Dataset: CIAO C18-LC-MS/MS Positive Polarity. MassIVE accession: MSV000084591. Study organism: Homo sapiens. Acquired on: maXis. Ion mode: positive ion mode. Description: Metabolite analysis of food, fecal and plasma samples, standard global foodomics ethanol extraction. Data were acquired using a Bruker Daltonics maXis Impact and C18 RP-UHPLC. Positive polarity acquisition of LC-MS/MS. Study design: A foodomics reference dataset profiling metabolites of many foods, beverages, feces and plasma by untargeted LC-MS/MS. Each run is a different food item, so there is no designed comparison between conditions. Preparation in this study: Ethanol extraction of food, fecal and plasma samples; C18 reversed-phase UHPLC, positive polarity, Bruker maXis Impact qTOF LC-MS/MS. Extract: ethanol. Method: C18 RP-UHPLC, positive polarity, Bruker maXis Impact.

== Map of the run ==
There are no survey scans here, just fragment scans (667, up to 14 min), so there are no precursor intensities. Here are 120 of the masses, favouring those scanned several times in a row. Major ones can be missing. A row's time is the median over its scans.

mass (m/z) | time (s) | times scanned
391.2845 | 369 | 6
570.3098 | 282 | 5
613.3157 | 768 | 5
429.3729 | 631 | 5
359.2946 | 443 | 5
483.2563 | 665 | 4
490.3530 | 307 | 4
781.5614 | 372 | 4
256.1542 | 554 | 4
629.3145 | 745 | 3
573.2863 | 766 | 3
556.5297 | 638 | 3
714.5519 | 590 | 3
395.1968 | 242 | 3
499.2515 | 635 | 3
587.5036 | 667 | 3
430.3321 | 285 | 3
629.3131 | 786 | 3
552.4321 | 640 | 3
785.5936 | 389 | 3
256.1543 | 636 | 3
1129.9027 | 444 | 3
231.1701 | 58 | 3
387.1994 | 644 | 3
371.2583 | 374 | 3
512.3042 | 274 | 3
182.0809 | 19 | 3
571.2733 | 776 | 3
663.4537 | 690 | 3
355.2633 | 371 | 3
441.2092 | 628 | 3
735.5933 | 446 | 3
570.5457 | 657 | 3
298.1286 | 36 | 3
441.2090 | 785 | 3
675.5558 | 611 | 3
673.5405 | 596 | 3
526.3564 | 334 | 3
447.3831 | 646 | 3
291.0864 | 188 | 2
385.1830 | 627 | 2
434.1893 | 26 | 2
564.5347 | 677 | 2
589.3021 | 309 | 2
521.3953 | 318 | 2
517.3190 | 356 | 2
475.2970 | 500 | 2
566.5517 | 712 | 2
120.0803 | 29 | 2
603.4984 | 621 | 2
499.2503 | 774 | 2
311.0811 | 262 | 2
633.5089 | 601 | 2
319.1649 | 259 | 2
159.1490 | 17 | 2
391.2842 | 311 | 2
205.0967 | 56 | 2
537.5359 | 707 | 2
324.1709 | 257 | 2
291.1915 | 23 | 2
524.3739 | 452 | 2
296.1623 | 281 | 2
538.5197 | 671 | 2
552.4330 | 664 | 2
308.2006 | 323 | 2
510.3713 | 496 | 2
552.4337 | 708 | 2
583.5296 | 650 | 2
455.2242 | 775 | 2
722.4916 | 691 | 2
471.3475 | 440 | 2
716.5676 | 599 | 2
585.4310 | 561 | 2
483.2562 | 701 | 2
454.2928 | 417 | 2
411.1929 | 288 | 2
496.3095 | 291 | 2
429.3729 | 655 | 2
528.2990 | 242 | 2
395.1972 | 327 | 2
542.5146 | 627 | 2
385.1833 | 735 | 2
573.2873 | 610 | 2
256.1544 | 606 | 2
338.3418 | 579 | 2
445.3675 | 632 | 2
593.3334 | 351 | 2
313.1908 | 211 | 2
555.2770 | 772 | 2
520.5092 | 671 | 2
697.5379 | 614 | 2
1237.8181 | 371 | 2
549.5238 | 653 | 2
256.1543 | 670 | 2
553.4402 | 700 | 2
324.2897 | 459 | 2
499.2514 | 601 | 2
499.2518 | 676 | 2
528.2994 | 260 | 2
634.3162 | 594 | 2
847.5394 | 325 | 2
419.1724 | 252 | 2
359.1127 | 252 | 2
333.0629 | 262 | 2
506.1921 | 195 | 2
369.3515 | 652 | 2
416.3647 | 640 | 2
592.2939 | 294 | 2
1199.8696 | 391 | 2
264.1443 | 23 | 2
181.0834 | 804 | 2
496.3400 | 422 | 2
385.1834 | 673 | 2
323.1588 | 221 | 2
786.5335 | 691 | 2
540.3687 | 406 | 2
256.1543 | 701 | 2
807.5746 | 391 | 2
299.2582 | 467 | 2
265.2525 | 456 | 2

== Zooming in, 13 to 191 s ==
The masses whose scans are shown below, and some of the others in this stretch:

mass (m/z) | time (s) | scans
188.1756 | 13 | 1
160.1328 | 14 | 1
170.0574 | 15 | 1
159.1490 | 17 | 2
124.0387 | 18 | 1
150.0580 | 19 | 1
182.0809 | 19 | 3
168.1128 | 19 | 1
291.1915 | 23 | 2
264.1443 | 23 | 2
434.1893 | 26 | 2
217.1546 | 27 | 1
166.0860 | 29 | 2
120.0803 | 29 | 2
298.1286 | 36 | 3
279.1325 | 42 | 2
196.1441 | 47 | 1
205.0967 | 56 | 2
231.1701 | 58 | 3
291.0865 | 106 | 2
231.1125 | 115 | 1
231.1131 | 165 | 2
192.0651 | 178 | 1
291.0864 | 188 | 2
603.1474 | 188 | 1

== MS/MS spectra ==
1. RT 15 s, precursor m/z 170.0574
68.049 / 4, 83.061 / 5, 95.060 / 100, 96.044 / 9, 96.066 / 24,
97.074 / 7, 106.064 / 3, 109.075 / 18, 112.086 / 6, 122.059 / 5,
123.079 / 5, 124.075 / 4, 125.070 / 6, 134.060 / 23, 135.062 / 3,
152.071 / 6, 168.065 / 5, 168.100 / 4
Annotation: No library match. No confident formula. Fragments with one fitting formula: 96.044 C5H6NO+, 95.060 C5H7N2+.

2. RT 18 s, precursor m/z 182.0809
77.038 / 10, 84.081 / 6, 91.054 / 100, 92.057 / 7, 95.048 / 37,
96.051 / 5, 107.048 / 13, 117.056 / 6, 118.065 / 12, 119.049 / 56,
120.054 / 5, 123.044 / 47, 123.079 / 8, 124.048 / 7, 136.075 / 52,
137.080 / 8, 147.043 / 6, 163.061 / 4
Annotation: Formula C9H11NO3, ion [M+H]+. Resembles Tyrosine (NC(Cc1ccc(O)cc1)C(=O)O) but not peak for peak; possibly an isomer.
Annotated peaks:
  77.038 = C6H5+
  91.054 = C7H7+ (C2H5NO3 lost)
  95.048 = C6H7O+ (C3H5NO2 lost)
  107.048 = C7H7O+ (C2H5NO2 lost)
  119.049 = C8H7O+ (CH5NO2 lost)
  136.075 = C8H10NO+ (CH2O2 lost)
  147.043 = C9H7O2+ (H2O + NH3 lost)

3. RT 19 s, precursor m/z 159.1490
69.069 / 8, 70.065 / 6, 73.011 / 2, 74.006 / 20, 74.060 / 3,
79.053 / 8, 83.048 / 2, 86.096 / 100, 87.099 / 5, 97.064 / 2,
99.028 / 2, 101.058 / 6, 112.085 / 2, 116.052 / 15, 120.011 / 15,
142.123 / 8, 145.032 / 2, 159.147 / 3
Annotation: Ion C8H19N2O+, likely [M+H]+ of C8H18N2O; structure open. Confidence 0.90.
Candidates for C8H18N2O [M+H]+, with the chance of each:
  C3:0 Cadaverine, CCC(=O)NCCCCCN: 0.10
  other: 0.90
Annotated peaks:
  69.069 = C5H9+ (C3H10N2O lost)
  70.065 = C4H8N+ (C4H11NO lost)
  79.053 = C6H7+
  86.096 = C5H12N+ (C3H7NO lost)
  142.123 = C8H16NO+ (NH3 lost)

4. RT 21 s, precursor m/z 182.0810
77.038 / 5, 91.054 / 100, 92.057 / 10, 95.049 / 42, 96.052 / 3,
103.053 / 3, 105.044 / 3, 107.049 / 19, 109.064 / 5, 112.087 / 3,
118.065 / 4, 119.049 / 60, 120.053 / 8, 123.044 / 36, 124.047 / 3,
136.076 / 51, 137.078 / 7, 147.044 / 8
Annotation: [M+H]+ of Tyrosine (C9H11NO3); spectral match. NC(Cc1ccc(O)cc1)C(=O)O Regioisomers cannot be ruled out by MS2.
Annotated peaks:
  77.038 = C6H5+ phenyl
  91.054 = C7H7+ benzyl/tropylium
  95.049 = C6H7O+ from *c1ccc(O)cc1
  103.053 = C8H7+ (CH5NO3 lost)
  107.049 = C7H7O+ hydroxybenzyl
  109.064 = C7H9O+ from *Cc1ccc(O)cc1
  118.065 = C8H8N+ (CH2O2 + H2O lost)
  119.049 = C8H7O+ (CH5NO2 lost)
  136.076 = C8H10NO+ tyrosine immonium
  147.044 = C9H7O2+ (H2O + NH3 lost)

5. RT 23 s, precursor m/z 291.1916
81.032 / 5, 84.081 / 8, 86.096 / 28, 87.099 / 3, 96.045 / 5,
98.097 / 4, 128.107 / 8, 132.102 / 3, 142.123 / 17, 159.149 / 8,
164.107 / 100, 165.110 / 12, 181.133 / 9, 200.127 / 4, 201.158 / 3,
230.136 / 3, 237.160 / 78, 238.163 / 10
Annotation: Best ion formula, uncertain: C13H27N2O5+. Confidence 0.51.
Candidates for C13H26N2O5 [M+H]+, with the chance of each:
  CCC(=O)NCCCCCNCC(=O)C(O)C(O)CO (in silico): 0.13
  other: 0.87
Annotated peaks:
  81.032 = C5H5O+
  84.081 = C5H10N+
  86.096 = C5H12N+
  96.045 = C5H6NO+
  98.097 = C6H12N+
  128.107 = C7H14NO+
  142.123 = C8H16NO+
  159.149 = C8H19N2O+
  164.107 = C10H14NO+
  181.133 = C10H17N2O+
  237.160 = C13H21N2O2+ (3 H2O lost)

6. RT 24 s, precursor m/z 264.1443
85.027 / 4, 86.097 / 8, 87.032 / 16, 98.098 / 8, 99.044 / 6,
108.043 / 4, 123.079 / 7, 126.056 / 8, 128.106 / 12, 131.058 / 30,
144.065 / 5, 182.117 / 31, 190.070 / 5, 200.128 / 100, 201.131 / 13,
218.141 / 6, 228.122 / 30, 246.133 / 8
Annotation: Ion C11H22NO6+, likely [M+H]+ of C11H21NO6; structure open. Confidence 0.98. Class: Carboxylic acids and derivatives.
Candidates for C11H21NO6 [M+H]+, with the chance of each:
  CC(C)CC(NCC(=O)C(O)C(O)CO)C(=O)O: 0.19
  CC(C)CC(NCC1(O)OCC(O)C1O)C(=O)O (in silico): 0.16
  other: 0.65
Annotated peaks:
  86.097 = C5H12N+
  99.044 = C5H7O2+
  128.106 = C7H14NO+
  144.065 = C6H10NO3+
  182.117 = C10H16NO2+
  190.070 = C7H12NO5+ (C4H10O lost)
  200.128 = C10H18NO3+ (CH2O2 + H2O lost)
  228.122 = C11H18NO4+ (2 H2O lost)
  246.133 = C11H20NO5+ (H2O lost)

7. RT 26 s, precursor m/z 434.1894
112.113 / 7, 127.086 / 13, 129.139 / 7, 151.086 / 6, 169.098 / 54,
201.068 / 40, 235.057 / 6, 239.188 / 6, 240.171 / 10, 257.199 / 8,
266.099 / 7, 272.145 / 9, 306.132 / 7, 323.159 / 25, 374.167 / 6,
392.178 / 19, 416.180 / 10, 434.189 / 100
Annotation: Ion C17H32N5O4S2+, likely [M+H]+ of C17H31N5O4S2; structure open. This scan alone may not settle the call. Confidence 0.80.
Annotated peaks:
  112.113 = C7H14N+
  127.086 = C6H11N2O+
  129.139 = C7H17N2+
  151.086 = C8H11N2O+
  169.098 = C8H13N2O2+
  240.171 = C12H22N3O2+
  266.099 = C9H20N3O2S2+
  374.167 = C15H28N5O2S2+ (C2H4O2 lost)
  392.178 = C15H30N5O3S2+ (C2H2O lost)
  434.189 = C17H32N5O4S2+ (precursor)

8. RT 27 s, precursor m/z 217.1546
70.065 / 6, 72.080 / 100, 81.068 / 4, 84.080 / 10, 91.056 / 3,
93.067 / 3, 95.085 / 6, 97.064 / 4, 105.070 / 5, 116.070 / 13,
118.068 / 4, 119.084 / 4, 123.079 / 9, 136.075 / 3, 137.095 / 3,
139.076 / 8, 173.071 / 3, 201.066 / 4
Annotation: Ion C10H21N2O3+, likely [M+H]+ of C10H20N2O3; structure open. Confidence 0.92. Class: Carboxylic acids and derivatives.
Candidates for C10H20N2O3 [M+H]+, with the chance of each:
  Valylvaline, CC(C)C(N)C(=O)NC(C(=O)O)C(C)C: 0.16
  other: 0.84
Annotated peaks:
  70.065 = C4H8N+
  72.080 = C4H10N+
  84.080 = C5H10N+
  95.085 = C7H11+
  105.070 = C8H9+
  116.070 = C5H10NO2+
  139.076 = C8H11O2+

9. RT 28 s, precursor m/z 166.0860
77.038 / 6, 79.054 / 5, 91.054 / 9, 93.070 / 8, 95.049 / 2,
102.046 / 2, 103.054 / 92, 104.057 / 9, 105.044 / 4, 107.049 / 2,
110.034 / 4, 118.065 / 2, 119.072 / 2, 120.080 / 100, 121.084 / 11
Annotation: C9H11NO2, seen as [M+H]+. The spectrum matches Phenylalanine, c1ccc(CC(N)C(=O)O)cc1 (MSI level 2).
Annotated peaks:
  79.054 = C6H7+ from *c1ccccc1
  91.054 = C7H7+ benzyl/tropylium
  93.070 = C7H9+ from *Cc1ccccc1
  103.054 = C8H7+ (CH5NO2 lost)
  120.080 = C8H10N+ phenylalanine immonium

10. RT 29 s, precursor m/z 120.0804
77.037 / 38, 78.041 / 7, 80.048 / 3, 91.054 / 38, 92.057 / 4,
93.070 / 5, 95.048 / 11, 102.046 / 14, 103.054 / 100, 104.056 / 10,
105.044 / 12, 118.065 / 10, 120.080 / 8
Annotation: Ion formula C8H10N+; adduct and structure open. Confidence 1.00.
Annotated peaks:
  77.037 = C6H5+ (C2H5N lost)
  91.054 = C7H7+ (CH3N lost)
  93.070 = C7H9+ (HCN lost)
  102.046 = C8H6+•
  103.054 = C8H7+ (NH3 lost)
  120.080 = C8H10N+ (precursor)

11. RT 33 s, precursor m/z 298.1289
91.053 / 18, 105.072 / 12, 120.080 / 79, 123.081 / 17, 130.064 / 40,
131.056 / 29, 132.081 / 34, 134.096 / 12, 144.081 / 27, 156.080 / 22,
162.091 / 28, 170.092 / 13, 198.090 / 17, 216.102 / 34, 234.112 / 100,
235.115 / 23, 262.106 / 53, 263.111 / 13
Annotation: Ion C14H20NO6+, likely [M+H]+ of C14H19NO6; structure open. Confidence 0.98.
Candidates for C14H19NO6 [M+H]+, with the chance of each:
  O=C(O)C(Cc1ccccc1)NCC1(O)OCC(O)C1O: 0.28
  O=CC(NC(Cc1ccccc1)C(=O)O)C(O)C(O)CO (in silico): 0.05
  O=C(O)C(Cc1ccccc1)N=CC(O)C(O)C(O)CO (in silico): 0.03
  other: 0.64
Annotated peaks:
  91.053 = C7H7+
  120.080 = C8H10N+
  130.064 = C9H8N+
  132.081 = C9H10N+
  134.096 = C9H12N+
  144.081 = C10H10N+
  156.080 = C11H10N+
  162.091 = C10H12NO+
  198.090 = C13H12NO+
  216.102 = C13H14NO2+
  234.112 = C13H16NO3+ (CH2O2 + H2O lost)
  262.106 = C14H16NO4+ (2 H2O lost)

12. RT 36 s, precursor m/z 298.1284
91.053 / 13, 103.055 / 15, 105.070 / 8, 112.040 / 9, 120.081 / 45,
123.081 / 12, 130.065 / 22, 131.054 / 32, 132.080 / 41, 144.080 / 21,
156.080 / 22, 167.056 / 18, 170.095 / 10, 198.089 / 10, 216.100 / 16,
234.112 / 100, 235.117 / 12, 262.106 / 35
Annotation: Ion C14H20NO6+, likely [M+H]+ of C14H19NO6; structure open. Confidence 0.97. Class: Carboxylic acids and derivatives.
Candidates for C14H19NO6 [M+H]+, with the chance of each:
  O=C(O)C(Cc1ccccc1)NCC1(O)OCC(O)C1O: 0.28
  O=CC(NC(Cc1ccccc1)C(=O)O)C(O)C(O)CO (in silico): 0.05
  O=C(O)C(Cc1ccccc1)N=CC(O)C(O)C(O)CO (in silico): 0.03
  other: 0.64
Annotated peaks:
  105.070 = C8H9+
  120.081 = C8H10N+
  130.065 = C9H8N+
  132.080 = C9H10N+
  144.080 = C10H10N+
  156.080 = C11H10N+
  198.089 = C10H14O4+•
  234.112 = C13H16NO3+ (CH2O2 + H2O lost)
  262.106 = C14H16NO4+ (2 H2O lost)

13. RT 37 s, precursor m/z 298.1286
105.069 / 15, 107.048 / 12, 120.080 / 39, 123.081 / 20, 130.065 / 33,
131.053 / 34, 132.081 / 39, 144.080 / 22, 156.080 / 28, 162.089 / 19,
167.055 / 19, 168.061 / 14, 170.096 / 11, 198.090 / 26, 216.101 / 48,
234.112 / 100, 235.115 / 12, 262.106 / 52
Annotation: Ion C14H20NO6+, likely [M+H]+ of C14H19NO6; structure open. Confidence 0.96. Class: Carboxylic acids and derivatives.
Candidates for C14H19NO6 [M+H]+, with the chance of each:
  O=C(O)C(Cc1ccccc1)NCC1(O)OCC(O)C1O: 0.28
  O=CC(NC(Cc1ccccc1)C(=O)O)C(O)C(O)CO (in silico): 0.05
  O=C(O)C(Cc1ccccc1)N=CC(O)C(O)C(O)CO (in silico): 0.03
  other: 0.64
Annotated peaks:
  105.069 = C8H9+
  120.080 = C8H10N+
  130.065 = C9H8N+
  132.081 = C9H10N+
  144.080 = C10H10N+
  156.080 = C11H10N+
  167.055 = C5H11O6+
  170.096 = C12H12N+
  198.090 = C13H12NO+
  216.101 = C13H14NO2+
  234.112 = C13H16NO3+ (CH2O2 + H2O lost)
  262.106 = C14H16NO4+ (2 H2O lost)

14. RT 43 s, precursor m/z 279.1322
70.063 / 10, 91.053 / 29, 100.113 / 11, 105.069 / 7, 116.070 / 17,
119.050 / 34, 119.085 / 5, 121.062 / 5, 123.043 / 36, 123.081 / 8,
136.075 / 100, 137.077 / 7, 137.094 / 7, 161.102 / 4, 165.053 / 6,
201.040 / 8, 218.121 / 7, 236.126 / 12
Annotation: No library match. No confident formula. Precursor loses HNCO to 236.126. Fragments with one fitting formula: 136.075 C8H10NO+, 116.070 C5H10NO2+. Often a marker: 136.075 (tyrosine immonium); isomers are possible.

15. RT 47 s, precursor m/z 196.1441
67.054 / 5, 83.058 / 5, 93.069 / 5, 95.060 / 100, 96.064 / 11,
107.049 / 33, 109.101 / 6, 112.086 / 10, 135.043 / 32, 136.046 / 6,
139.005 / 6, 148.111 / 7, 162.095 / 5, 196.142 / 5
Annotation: Ion C10H18N3O+, likely [M+H]+ of C10H17N3O; structure open. Confidence 0.96. Class: Fatty Acyls.
Annotated peaks:
  67.054 = C5H7+
  93.069 = C7H9+
  95.060 = C5H7N2+
  107.049 = C7H7O+ (C3H11N3 lost)
  109.101 = C8H13+ (C2H5N3O lost)
  112.086 = C5H10N3+ (C5H8O lost)
  196.142 = C10H18N3O+ (precursor)

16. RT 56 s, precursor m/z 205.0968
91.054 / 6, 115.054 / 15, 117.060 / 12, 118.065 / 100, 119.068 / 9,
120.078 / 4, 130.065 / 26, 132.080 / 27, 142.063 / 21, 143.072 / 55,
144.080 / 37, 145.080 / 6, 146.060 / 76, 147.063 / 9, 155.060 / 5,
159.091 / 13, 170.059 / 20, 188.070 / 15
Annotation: [M+H]+, C11H12N2O2, NC(Cc1c[nH]c2ccccc12)C(=O)O, Tryptophan [level 2].
Annotated peaks:
  91.054 = C7H7+
  115.054 = C9H7+ (C2H6N2O2 lost)
  118.065 = C8H8N+ from *c1c[nH]c2ccccc12
  130.065 = C9H8N+ indolylmethyl (quinolinium)
  132.080 = C9H10N+ from *Cc1c[nH]c2ccccc12
  143.072 = C10H9N+•
  144.080 = C10H10N+ (CH3NO2 lost)
  146.060 = C9H8NO+ (C2H5NO lost)
  159.091 = C10H11N2+ tryptophan immonium
  170.059 = C11H8NO+ (H2O + NH3 lost)
  188.070 = C11H10NO2+ (NH3 lost)

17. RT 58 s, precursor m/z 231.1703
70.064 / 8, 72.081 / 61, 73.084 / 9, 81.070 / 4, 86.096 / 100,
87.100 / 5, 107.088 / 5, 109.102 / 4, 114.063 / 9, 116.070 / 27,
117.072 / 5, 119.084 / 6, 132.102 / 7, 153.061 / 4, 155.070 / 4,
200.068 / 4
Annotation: Ion C11H23N2O3+, likely [M+H]+ of C11H22N2O3; structure open. Confidence 0.96. Class: Carboxylic acids and derivatives.
Annotated peaks:
  70.064 = C4H8N+
  72.081 = C4H10N+
  86.096 = C5H12N+
  116.070 = C5H10NO2+
  119.084 = C9H11+
  132.102 = C6H14NO2+ (C5H9NO lost)

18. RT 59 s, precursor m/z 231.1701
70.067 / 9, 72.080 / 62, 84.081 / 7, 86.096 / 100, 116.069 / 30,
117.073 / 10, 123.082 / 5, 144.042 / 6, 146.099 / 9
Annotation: Ion C11H23N2O3+, likely [M+H]+ of C11H22N2O3; structure open. Confidence 0.96. Class: Carboxylic acids and derivatives.
Annotated peaks:
  72.080 = C4H10N+
  84.081 = C5H10N+
  86.096 = C5H12N+

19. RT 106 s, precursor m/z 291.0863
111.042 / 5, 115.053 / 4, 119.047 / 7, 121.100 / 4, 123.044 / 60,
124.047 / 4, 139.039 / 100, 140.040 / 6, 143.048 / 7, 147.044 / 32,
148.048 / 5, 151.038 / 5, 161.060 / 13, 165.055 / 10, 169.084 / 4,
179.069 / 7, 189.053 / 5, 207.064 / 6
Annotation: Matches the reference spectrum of epicatechin. Formula C15H14O6, ion [M+H]+, structure Oc1cc(O)c2c(c1)OC(c1ccc(O)c(O)c1)C(O)C2.
Annotated peaks:
  115.053 = C9H7+
  139.039 = C7H7O3+
  143.048 = C10H7O+
  147.044 = C9H7O2+
  151.038 = C8H7O3+
  161.060 = C10H9O2+
  165.055 = C9H9O3+
  179.069 = C10H11O3+
  207.064 = C11H11O4+ (C4H4O2 lost)

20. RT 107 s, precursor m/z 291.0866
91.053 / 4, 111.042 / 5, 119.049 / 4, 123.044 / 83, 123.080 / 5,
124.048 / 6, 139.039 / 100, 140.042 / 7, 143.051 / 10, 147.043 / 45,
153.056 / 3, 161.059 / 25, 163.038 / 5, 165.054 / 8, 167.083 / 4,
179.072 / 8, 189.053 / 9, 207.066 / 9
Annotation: [M+H]+, C15H14O6, Oc1cc(O)c2c(c1)OC(c1ccc(O)c(O)c1)C(O)C2, epicatechin [level 2] Could also be 3`,4,4`,5,7-Pentahydroxyflavan (Oc1cc(O)c2c(c1)OC(c1ccc(O)c(O)c1)CC2O).
Annotated peaks:
  119.049 = C8H7O+
  139.039 = C7H7O3+
  147.043 = C9H7O2+
  161.059 = C10H9O2+
  163.038 = C9H7O3+
  165.054 = C9H9O3+
  189.053 = C11H9O3+

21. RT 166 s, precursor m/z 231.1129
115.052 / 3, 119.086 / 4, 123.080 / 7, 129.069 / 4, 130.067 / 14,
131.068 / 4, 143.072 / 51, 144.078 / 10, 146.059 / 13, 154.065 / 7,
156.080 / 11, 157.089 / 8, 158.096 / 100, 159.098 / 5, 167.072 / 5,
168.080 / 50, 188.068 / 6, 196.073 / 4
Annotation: Putatively Tetrahydroharman-3-carboxylic acid (C13H14N2O2, [M+H]+): CC1NC(C(=O)O)Cc2c1[nH]c1ccccc21. Compound class: Alkaloids and derivatives > Harmala alkaloids.
Annotated peaks:
  143.072 = C10H9N+•
  146.059 = C9H8NO+ (C4H7NO lost)
  154.065 = C11H8N+ (C2H7NO2 lost)
  156.080 = C11H10N+ (C2H5NO2 lost)
  158.096 = C11H12N+ (C2H3NO2 lost)
  168.080 = C12H10N+ (CH5NO2 lost)

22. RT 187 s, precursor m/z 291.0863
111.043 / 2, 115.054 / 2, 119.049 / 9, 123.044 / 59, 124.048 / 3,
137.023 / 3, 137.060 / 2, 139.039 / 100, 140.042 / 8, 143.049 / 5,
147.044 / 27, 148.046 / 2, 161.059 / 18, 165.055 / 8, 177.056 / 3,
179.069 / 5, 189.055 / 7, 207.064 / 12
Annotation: Neutral formula C15H14O6 ([M+H]+); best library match epicatechin, SMILES Oc1cc(O)c2c(c1)OC(c1ccc(O)c(O)c1)C(O)C2. The spectrum does not separate it from 3`,4,4`,5,7-Pentahydroxyflavan (Oc1cc(O)c2c(c1)OC(c1ccc(O)c(O)c1)CC2O). Compound class: Phenylpropanoids and polyketides / Flavonoids.
Annotated peaks:
  111.043 = C6H7O2+
  115.054 = C9H7+
  119.049 = C8H7O+
  137.023 = C7H5O3+
  139.039 = C7H7O3+
  143.049 = C10H7O+
  147.044 = C9H7O2+
  161.059 = C10H9O2+
  165.055 = C9H9O3+
  179.069 = C10H11O3+
  189.055 = C11H9O3+
  207.064 = C11H11O4+ (C4H4O2 lost)

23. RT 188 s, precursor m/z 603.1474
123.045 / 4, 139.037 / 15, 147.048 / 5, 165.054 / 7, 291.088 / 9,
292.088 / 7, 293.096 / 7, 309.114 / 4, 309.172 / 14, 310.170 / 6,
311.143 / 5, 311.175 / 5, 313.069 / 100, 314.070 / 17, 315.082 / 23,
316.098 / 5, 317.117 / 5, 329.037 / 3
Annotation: Elutes with scan 22, and together they fit one molecule, C15H14O6, as [M+H]+ there and [2M+Na]+ here. The ion is then C30H28NaO12+.
Annotated peaks:
  139.037 = C5H8NaO3+
  165.054 = C9H9O3+
  293.096 = C22H13O+
  311.143 = C23H19O+
  313.069 = C15H14NaO6+
  315.082 = C15H16NaO6+
  317.117 = C21H17O3+

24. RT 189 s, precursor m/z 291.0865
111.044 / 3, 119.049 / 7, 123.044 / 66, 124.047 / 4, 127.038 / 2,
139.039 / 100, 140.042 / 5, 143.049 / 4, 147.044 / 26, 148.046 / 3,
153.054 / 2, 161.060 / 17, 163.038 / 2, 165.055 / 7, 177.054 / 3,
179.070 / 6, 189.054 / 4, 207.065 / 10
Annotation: Putatively epicatechin (C15H14O6, [M+H]+): Oc1cc(O)c2c(c1)OC(c1ccc(O)c(O)c1)C(O)C2 The isomer 3`,4,4`,5,7-Pentahydroxyflavan (Oc1cc(O)c2c(c1)OC(c1ccc(O)c(O)c1)CC2O) fits about as well. Class: Phenylpropanoids and polyketides / Flavonoids.
Annotated peaks:
  111.044 = C6H7O2+
  119.049 = C8H7O+
  127.038 = C6H7O3+
  139.039 = C7H7O3+
  143.049 = C10H7O+
  147.044 = C9H7O2+
  153.054 = C8H9O3+
  161.060 = C10H9O2+
  163.038 = C9H7O3+
  165.055 = C9H9O3+
  177.054 = C10H9O3+
  179.070 = C10H11O3+
  189.054 = C11H9O3+
  207.065 = C11H11O4+ (C4H4O2 lost)

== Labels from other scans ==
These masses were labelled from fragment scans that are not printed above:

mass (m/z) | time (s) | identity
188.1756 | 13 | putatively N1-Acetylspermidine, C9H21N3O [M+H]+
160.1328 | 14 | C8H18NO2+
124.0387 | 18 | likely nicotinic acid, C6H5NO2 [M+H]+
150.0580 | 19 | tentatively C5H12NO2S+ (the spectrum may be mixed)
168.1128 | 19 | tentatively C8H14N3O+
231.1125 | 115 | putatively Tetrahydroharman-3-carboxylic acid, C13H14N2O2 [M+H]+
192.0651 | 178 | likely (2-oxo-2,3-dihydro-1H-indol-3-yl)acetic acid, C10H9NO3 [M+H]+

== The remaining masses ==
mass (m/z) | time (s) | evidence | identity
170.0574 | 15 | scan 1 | unknown
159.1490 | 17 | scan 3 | probably C8H18N2O [M+H]+
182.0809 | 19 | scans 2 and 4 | putatively Tyrosine, C9H11NO3 [M+H]+
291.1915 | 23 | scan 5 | tentatively C13H27N2O5+
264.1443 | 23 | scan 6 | probably C11H21NO6 [M+H]+
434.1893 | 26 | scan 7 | probably C17H31N5O4S2 [M+H]+
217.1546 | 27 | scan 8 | probably C10H20N2O3 [M+H]+
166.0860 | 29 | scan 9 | putatively Phenylalanine, C9H11NO2 [M+H]+
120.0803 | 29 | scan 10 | C8H10N+
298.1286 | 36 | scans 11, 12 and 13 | probably C14H19NO6 [M+H]+
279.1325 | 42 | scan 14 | unknown
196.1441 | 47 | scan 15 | probably C10H17N3O [M+H]+
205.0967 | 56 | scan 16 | putatively Tryptophan, C11H12N2O2 [M+H]+
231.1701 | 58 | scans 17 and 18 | probably C11H22N2O3 [M+H]+
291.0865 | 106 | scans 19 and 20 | putatively epicatechin, C15H14O6 [M+H]+
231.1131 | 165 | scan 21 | putatively Tetrahydroharman-3-carboxylic acid, C13H14N2O2 [M+H]+
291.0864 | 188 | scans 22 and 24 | putatively epicatechin or an isomer, C15H14O6 [M+H]+
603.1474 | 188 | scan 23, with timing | probably [2M+Na]+ of the molecule that gives 291.0864 (putatively epicatechin or an isomer)

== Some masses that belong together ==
- At 188 s, 2 masses probably come from one molecule, putatively epicatechin or an isomer (C15H14O6): 291.0864 [M+H]+ and 603.1474 [2M+Na]+.